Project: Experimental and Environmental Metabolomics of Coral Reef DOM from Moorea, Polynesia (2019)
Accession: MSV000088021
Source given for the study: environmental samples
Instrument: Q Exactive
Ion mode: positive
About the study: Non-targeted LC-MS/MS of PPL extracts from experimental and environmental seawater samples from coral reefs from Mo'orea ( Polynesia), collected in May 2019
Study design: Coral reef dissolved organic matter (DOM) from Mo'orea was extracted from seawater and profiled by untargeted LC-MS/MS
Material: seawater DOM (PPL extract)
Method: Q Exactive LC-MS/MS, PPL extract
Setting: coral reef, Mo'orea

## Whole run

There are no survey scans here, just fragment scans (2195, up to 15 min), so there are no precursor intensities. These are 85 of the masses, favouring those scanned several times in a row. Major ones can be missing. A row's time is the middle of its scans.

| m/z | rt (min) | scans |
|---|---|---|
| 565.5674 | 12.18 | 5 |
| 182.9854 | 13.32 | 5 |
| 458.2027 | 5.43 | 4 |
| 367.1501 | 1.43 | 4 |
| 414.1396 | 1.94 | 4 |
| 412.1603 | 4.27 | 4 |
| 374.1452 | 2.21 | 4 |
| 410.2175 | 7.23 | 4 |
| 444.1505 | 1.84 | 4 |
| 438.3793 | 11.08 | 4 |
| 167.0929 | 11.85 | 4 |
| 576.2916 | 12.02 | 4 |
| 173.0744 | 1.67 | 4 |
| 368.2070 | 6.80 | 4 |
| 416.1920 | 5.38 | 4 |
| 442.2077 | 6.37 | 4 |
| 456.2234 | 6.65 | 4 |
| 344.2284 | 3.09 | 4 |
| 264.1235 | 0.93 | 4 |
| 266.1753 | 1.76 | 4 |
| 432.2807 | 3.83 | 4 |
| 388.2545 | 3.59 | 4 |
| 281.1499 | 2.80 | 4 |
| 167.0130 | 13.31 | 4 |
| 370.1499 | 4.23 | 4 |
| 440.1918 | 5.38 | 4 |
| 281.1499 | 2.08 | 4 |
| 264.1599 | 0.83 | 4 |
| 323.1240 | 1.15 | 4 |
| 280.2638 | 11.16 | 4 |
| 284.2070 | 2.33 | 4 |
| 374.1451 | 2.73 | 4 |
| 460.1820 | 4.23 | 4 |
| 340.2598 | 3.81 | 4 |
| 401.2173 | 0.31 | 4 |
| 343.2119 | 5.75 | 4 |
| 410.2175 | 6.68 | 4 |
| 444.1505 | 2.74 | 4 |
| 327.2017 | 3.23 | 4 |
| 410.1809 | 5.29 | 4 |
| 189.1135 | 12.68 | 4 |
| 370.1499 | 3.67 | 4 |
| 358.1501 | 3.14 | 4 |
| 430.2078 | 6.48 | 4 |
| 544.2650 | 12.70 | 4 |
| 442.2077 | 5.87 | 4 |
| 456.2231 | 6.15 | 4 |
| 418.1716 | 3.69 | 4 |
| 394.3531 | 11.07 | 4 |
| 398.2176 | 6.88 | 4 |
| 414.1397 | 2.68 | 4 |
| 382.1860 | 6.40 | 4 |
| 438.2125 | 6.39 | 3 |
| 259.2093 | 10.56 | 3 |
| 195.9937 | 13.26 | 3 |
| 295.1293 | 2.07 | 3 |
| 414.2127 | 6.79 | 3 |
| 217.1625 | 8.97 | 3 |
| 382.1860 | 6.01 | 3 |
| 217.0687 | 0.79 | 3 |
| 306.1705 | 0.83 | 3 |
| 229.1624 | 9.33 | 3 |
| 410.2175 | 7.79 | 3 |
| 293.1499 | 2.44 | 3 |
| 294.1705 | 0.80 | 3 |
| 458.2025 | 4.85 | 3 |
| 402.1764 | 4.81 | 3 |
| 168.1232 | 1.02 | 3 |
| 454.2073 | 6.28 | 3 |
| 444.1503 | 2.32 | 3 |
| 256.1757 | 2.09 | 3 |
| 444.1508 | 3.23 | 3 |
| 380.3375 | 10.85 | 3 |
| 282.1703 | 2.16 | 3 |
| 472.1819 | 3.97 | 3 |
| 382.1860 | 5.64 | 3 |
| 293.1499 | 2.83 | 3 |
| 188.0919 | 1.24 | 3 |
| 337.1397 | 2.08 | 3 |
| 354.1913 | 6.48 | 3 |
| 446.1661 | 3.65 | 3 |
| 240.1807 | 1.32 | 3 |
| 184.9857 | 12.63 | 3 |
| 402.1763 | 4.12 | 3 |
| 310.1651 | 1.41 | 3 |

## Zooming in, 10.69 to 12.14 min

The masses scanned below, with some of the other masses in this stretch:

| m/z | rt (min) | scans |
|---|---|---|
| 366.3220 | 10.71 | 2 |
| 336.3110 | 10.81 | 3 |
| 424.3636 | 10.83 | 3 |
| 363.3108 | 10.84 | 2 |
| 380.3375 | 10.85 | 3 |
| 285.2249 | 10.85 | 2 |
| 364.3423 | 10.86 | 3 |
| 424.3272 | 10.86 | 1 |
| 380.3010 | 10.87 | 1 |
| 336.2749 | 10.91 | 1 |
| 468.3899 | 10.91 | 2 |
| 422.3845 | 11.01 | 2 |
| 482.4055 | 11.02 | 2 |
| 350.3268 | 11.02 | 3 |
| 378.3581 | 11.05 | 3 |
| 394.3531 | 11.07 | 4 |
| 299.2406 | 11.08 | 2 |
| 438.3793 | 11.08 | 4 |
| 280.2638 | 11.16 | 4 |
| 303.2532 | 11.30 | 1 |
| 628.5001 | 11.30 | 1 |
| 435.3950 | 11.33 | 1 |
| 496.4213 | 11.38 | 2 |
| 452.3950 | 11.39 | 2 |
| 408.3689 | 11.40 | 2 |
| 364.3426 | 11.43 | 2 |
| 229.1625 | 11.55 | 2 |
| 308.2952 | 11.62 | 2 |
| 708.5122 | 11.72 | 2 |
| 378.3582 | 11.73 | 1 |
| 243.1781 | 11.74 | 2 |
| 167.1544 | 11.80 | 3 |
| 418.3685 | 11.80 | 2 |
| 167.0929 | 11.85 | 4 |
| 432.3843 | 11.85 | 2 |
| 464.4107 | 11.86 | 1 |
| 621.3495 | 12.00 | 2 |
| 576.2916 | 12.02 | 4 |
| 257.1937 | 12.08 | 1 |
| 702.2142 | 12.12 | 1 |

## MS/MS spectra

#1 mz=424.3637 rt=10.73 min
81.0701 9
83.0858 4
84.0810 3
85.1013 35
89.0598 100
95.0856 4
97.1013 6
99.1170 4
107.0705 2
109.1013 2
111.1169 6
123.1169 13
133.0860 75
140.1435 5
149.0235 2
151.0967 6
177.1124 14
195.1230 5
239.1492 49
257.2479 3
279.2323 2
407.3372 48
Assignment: Fragment formulas: 407.3372 C22H47O6+, 239.1492 C10H23O6+, 123.1169 C9H15+, 85.1013 C6H13+. Likely Laureth-5, CCCCCCCCCCCCOCCOCCOCCOCCOCCO or a close isomer (C22H46O6, [M+NH4]+). Likely class: Organooxygen compounds.

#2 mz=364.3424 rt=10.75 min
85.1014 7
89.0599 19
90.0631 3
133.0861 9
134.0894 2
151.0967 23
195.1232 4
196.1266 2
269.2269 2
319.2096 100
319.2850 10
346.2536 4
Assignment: Fragments: 319.2850 C18H39O4+, 151.0967 C6H15O4+, 85.1014 C6H13+. Ion formula probably C20H46NO4+.

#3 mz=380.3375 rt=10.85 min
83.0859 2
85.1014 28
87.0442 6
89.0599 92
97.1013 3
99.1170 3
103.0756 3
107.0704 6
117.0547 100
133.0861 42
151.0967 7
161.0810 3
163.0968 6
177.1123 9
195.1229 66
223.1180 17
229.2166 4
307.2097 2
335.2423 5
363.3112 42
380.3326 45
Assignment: Assigned ions: 363.3112 C20H43O5+, 195.1229 C8H19O5+, 151.0967 C6H15O4+, 117.0547 C5H9O3+, 107.0704 C4H11O3+, 85.1014 C6H13+. [M+NH4]+ of C20H42O5; a weak lead is 3,6,9,12-Tetraoxatetracosan-1-ol, CCCCCCCCCCCCOCCOCCOCCOCCO or something close to it. Likely class: Organooxygen compounds.

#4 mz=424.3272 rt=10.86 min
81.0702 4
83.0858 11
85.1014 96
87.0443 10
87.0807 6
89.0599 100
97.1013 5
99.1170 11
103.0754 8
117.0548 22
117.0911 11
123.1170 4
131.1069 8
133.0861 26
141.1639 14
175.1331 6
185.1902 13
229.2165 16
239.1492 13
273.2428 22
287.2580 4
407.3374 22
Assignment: Fragment formulas: 89.0599 C4H9O2+, 85.1014 C6H13+. Ion C21H46NO7+, likely [M+NH4]+ of C21H42O7; structure open. Likely class: Carboxylic acids and derivatives.
Candidates for C21H42O7 [M+NH4]+, with the chance of each:
CCCCCCCCCCCOCCOCCOCCOCCOCC(=O)O 0.34
CCCCCCCCCCCOC(=O)COCCOCCOCCOCCO (in silico) 0.03
none of these 0.63

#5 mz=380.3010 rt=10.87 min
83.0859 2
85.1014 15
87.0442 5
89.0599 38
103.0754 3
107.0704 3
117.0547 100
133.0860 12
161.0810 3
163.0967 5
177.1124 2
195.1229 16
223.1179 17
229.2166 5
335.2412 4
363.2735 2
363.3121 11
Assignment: Ion C19H42NO6+, likely [M+NH4]+ of C19H38O6; structure open.
Candidates for C19H38O6 [M+NH4]+, with the chance of each:
methyl 2-[2-[2-(2-decoxyethoxy)ethoxy]ethoxy]acetate, CCCCCCCCCCOCCOCCOCCOCC(=O)OC 0.46
none of these 0.54

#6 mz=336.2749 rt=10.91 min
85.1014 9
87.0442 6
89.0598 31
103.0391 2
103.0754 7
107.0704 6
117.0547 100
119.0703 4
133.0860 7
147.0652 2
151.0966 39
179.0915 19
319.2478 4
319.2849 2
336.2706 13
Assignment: Fragments: 179.0915 C7H15O5+, 151.0966 C6H15O4+, 117.0547 C5H9O3+, 107.0704 C4H11O3+, 103.0754 C5H11O2+, 85.1014 C6H13+. Ion C17H38NO5+, likely [M+NH4]+ of C17H34O5; structure open.
Candidates for C17H34O5 [M+NH4]+, with the chance of each:
methyl 2-[2-(2-decoxyethoxy)ethoxy]acetate, CCCCCCCCCCOCCOCCOCC(=O)OC 0.22
none of these 0.78

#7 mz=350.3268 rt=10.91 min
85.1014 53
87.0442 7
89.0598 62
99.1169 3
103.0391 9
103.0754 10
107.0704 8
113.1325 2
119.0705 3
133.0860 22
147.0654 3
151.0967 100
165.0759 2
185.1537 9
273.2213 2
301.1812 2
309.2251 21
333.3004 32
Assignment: Assigned product ions: 333.3004 C19H41O4+, 151.0967 C6H15O4+, 85.1014 C6H13+. [M+NH4]+ of C19H40O4; a weak lead is 2-[2-(2-tridecoxyethoxy)ethoxy]ethanol, CCCCCCCCCCCCCOCCOCCOCCO or something close to it. Likely class: Organooxygen compounds.

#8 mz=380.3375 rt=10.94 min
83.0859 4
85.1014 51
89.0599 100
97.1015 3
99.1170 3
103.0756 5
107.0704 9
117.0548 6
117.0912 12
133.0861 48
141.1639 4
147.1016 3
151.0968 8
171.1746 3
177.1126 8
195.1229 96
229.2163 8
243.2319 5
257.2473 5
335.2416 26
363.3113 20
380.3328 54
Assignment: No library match. No formula scored well. Precursor loses NH3 to 363.3113. Low-mass fragments fit 133.0861 C6H13O3+, 117.0912 C6H13O2+, 107.0704 C4H11O3+, 89.0599 C4H9O2+, 85.1014 C6H13+. Possible markers: 133.0861 (polyethylene glycol unit), 89.0599 (polyethylene glycol unit).

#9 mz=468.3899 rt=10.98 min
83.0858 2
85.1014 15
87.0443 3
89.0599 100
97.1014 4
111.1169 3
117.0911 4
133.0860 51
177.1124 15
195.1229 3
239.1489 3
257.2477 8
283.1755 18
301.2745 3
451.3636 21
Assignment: Fragment formulas: 451.3636 C24H51O7+, 283.1755 C12H27O7+. Ion C24H54NO7+, likely [M+NH4]+ of C24H50O7; structure open. Likely class: Organooxygen compounds.
Candidates for C24H50O7 [M+NH4]+, with the chance of each:
Hexaethylene glycol monododecyl ether, CCCCCCCCCCCCOCCOCCOCCOCCOCCOCCO 0.38
CCCCCCCCCCC(C)OCCOCCOCCOCCOCCOCCO (in silico) 0.05
none of these 0.57

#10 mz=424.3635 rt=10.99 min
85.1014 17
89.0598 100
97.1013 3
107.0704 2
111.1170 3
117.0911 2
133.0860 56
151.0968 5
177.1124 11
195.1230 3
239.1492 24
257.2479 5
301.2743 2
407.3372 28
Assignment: Fragments: 407.3372 C22H47O6+, 239.1492 C10H23O6+, 151.0968 C6H15O4+, 85.1014 C6H13+. Likely Laureth-5, CCCCCCCCCCCCOCCOCCOCCOCCOCCO or a close isomer (C22H46O6, [M+NH4]+).

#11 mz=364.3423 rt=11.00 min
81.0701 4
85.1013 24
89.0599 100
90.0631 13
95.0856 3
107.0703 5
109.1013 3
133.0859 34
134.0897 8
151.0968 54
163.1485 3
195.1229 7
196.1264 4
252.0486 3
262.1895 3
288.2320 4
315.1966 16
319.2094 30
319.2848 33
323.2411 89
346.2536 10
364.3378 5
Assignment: Peaks explained: 319.2848 C18H39O4+, 151.0968 C6H15O4+, 107.0703 C4H11O3+, 85.1013 C6H13+. [M+NH4]+ of C20H42O4; a weak lead is 2-[2-(2-tetradecoxyethoxy)ethoxy]ethanol, CCCCCCCCCCCCCCOCCOCCOCCO or something close to it. Likely class: Organooxygen compounds.
Candidates for C20H42O4 [M+NH4]+, with the chance of each:
2-[2-(2-tetradecoxyethoxy)ethoxy]ethanol, CCCCCCCCCCCCCCOCCOCCOCCO 0.22
none of these 0.78

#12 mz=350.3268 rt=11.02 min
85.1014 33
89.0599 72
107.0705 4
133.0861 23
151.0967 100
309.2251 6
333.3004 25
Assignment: [M+NH4]+ of C19H40O4; a weak lead is 2-[2-(2-tridecoxyethoxy)ethoxy]ethanol, CCCCCCCCCCCCCOCCOCCOCCO or something close to it. Likely class: Organooxygen compounds.

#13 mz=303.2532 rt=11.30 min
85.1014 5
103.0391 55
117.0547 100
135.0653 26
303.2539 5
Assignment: Assigned ions: 135.0653 C5H11O4+, 117.0547 C5H9O3+, 103.0391 C4H7O3+. Ion C17H35O4+, likely [M+H]+ of C17H34O4; structure open.

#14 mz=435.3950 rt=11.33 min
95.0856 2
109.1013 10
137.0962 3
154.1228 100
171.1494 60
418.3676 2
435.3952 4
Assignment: Fragment formulas: 171.1494 C9H19N2O+, 154.1228 C9H16NO+, 109.1013 C8H13+. Ion formula C27H51N2O2+; adduct and structure open.

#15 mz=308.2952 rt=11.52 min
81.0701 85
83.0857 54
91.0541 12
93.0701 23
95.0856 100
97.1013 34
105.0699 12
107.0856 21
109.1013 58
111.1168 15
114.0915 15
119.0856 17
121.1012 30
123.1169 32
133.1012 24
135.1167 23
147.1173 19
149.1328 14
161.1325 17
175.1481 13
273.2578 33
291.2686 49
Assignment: Assigned product ions: 109.1013 C8H13+, 95.0856 C7H11+, 81.0701 C6H9+. Ion formula C20H38NO+; adduct and structure open.

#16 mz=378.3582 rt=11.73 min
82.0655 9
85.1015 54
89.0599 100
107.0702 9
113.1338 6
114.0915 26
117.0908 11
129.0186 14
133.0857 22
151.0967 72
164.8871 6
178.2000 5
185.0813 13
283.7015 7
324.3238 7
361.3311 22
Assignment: Fragments: 361.3311 C21H45O4+, 151.0967 C6H15O4+, 117.0908 C6H13O2+, 85.1015 C6H13+. Ion formula C21H48NO4+; adduct and structure open. Likely class: Organooxygen compounds.

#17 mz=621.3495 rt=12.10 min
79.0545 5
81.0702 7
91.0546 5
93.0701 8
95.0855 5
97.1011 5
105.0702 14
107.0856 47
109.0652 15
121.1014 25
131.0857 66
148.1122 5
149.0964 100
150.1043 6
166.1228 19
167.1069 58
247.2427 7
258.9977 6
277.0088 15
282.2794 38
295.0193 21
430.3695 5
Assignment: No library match. Formula candidates: C31H49N4O9+ 0.16. Low-mass fragments fit 167.1069 C10H15O2+, 149.0964 C10H13O+, 131.0857 C10H11+, 121.1014 C9H13+, 107.0856 C8H11+.

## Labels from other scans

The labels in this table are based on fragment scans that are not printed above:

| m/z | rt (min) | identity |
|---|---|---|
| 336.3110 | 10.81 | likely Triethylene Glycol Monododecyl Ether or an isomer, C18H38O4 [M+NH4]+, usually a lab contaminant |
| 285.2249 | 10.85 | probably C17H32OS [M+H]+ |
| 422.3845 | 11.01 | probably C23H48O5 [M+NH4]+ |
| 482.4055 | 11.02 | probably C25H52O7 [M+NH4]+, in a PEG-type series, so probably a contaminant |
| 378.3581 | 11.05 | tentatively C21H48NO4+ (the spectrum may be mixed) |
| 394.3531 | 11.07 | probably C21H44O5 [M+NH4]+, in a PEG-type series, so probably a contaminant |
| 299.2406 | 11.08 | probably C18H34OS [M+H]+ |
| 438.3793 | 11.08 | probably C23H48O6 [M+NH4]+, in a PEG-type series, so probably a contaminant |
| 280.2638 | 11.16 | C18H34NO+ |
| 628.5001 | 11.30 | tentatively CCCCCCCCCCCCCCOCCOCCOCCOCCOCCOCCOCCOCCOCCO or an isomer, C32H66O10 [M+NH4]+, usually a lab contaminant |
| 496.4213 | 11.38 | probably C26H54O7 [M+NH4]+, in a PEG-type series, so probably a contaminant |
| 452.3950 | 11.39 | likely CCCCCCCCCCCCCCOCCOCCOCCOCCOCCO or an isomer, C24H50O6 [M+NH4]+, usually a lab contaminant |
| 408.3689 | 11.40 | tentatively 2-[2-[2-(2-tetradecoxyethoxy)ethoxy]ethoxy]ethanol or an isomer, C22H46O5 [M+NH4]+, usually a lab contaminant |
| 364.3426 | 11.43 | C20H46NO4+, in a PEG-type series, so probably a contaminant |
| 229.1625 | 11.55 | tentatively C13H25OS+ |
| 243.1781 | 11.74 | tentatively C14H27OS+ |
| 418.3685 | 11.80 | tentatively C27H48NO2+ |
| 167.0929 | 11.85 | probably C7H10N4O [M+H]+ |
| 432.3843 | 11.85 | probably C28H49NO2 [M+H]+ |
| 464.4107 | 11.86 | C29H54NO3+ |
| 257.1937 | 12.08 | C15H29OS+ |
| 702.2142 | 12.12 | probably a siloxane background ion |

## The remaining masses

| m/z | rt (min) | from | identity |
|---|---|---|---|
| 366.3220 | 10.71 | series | likely a PEG-type polymer or detergent, in a series 44.026 Da apart in neutral mass |
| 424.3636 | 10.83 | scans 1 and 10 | likely Laureth-5 or an isomer, C22H46O6 [M+NH4]+, usually a lab contaminant |
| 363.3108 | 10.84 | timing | probably [M+H]+ of the molecule that gives 380.3375 (tentatively 3,6,9,12-Tetraoxatetracosan-1-ol or an isomer), usually a lab contaminant |
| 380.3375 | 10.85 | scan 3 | tentatively 3,6,9,12-Tetraoxatetracosan-1-ol or an isomer, C20H42O5 [M+NH4]+, usually a lab contaminant |
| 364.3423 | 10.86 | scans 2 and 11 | tentatively 2-[2-(2-tetradecoxyethoxy)ethoxy]ethanol or an isomer, C20H42O4 [M+NH4]+, usually a lab contaminant |
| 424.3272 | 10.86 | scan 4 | probably C21H42O7 [M+NH4]+ |
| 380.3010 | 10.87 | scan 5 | probably C19H38O6 [M+NH4]+ |
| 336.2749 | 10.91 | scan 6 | probably C17H34O5 [M+NH4]+ |
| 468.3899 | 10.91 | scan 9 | probably C24H50O7 [M+NH4]+, in a PEG-type series, so probably a contaminant |
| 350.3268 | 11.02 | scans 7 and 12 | tentatively 2-[2-(2-tridecoxyethoxy)ethoxy]ethanol or an isomer, C19H40O4 [M+NH4]+, usually a lab contaminant |
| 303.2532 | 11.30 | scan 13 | probably C17H34O4 [M+H]+ |
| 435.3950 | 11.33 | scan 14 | C27H51N2O2+ |
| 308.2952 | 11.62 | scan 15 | C20H38NO+ |
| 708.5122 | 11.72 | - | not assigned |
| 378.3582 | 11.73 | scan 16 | C21H48NO4+ |
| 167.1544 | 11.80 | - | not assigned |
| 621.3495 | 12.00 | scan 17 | not assigned |
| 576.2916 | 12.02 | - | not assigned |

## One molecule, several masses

- At 10.85 min, 2 masses probably come from one molecule, tentatively 3,6,9,12-Tetraoxatetracosan-1-ol or an isomer (C20H42O5), usually a lab contaminant: 380.3375 [M+NH4]+ and 363.3108 [M+H]+.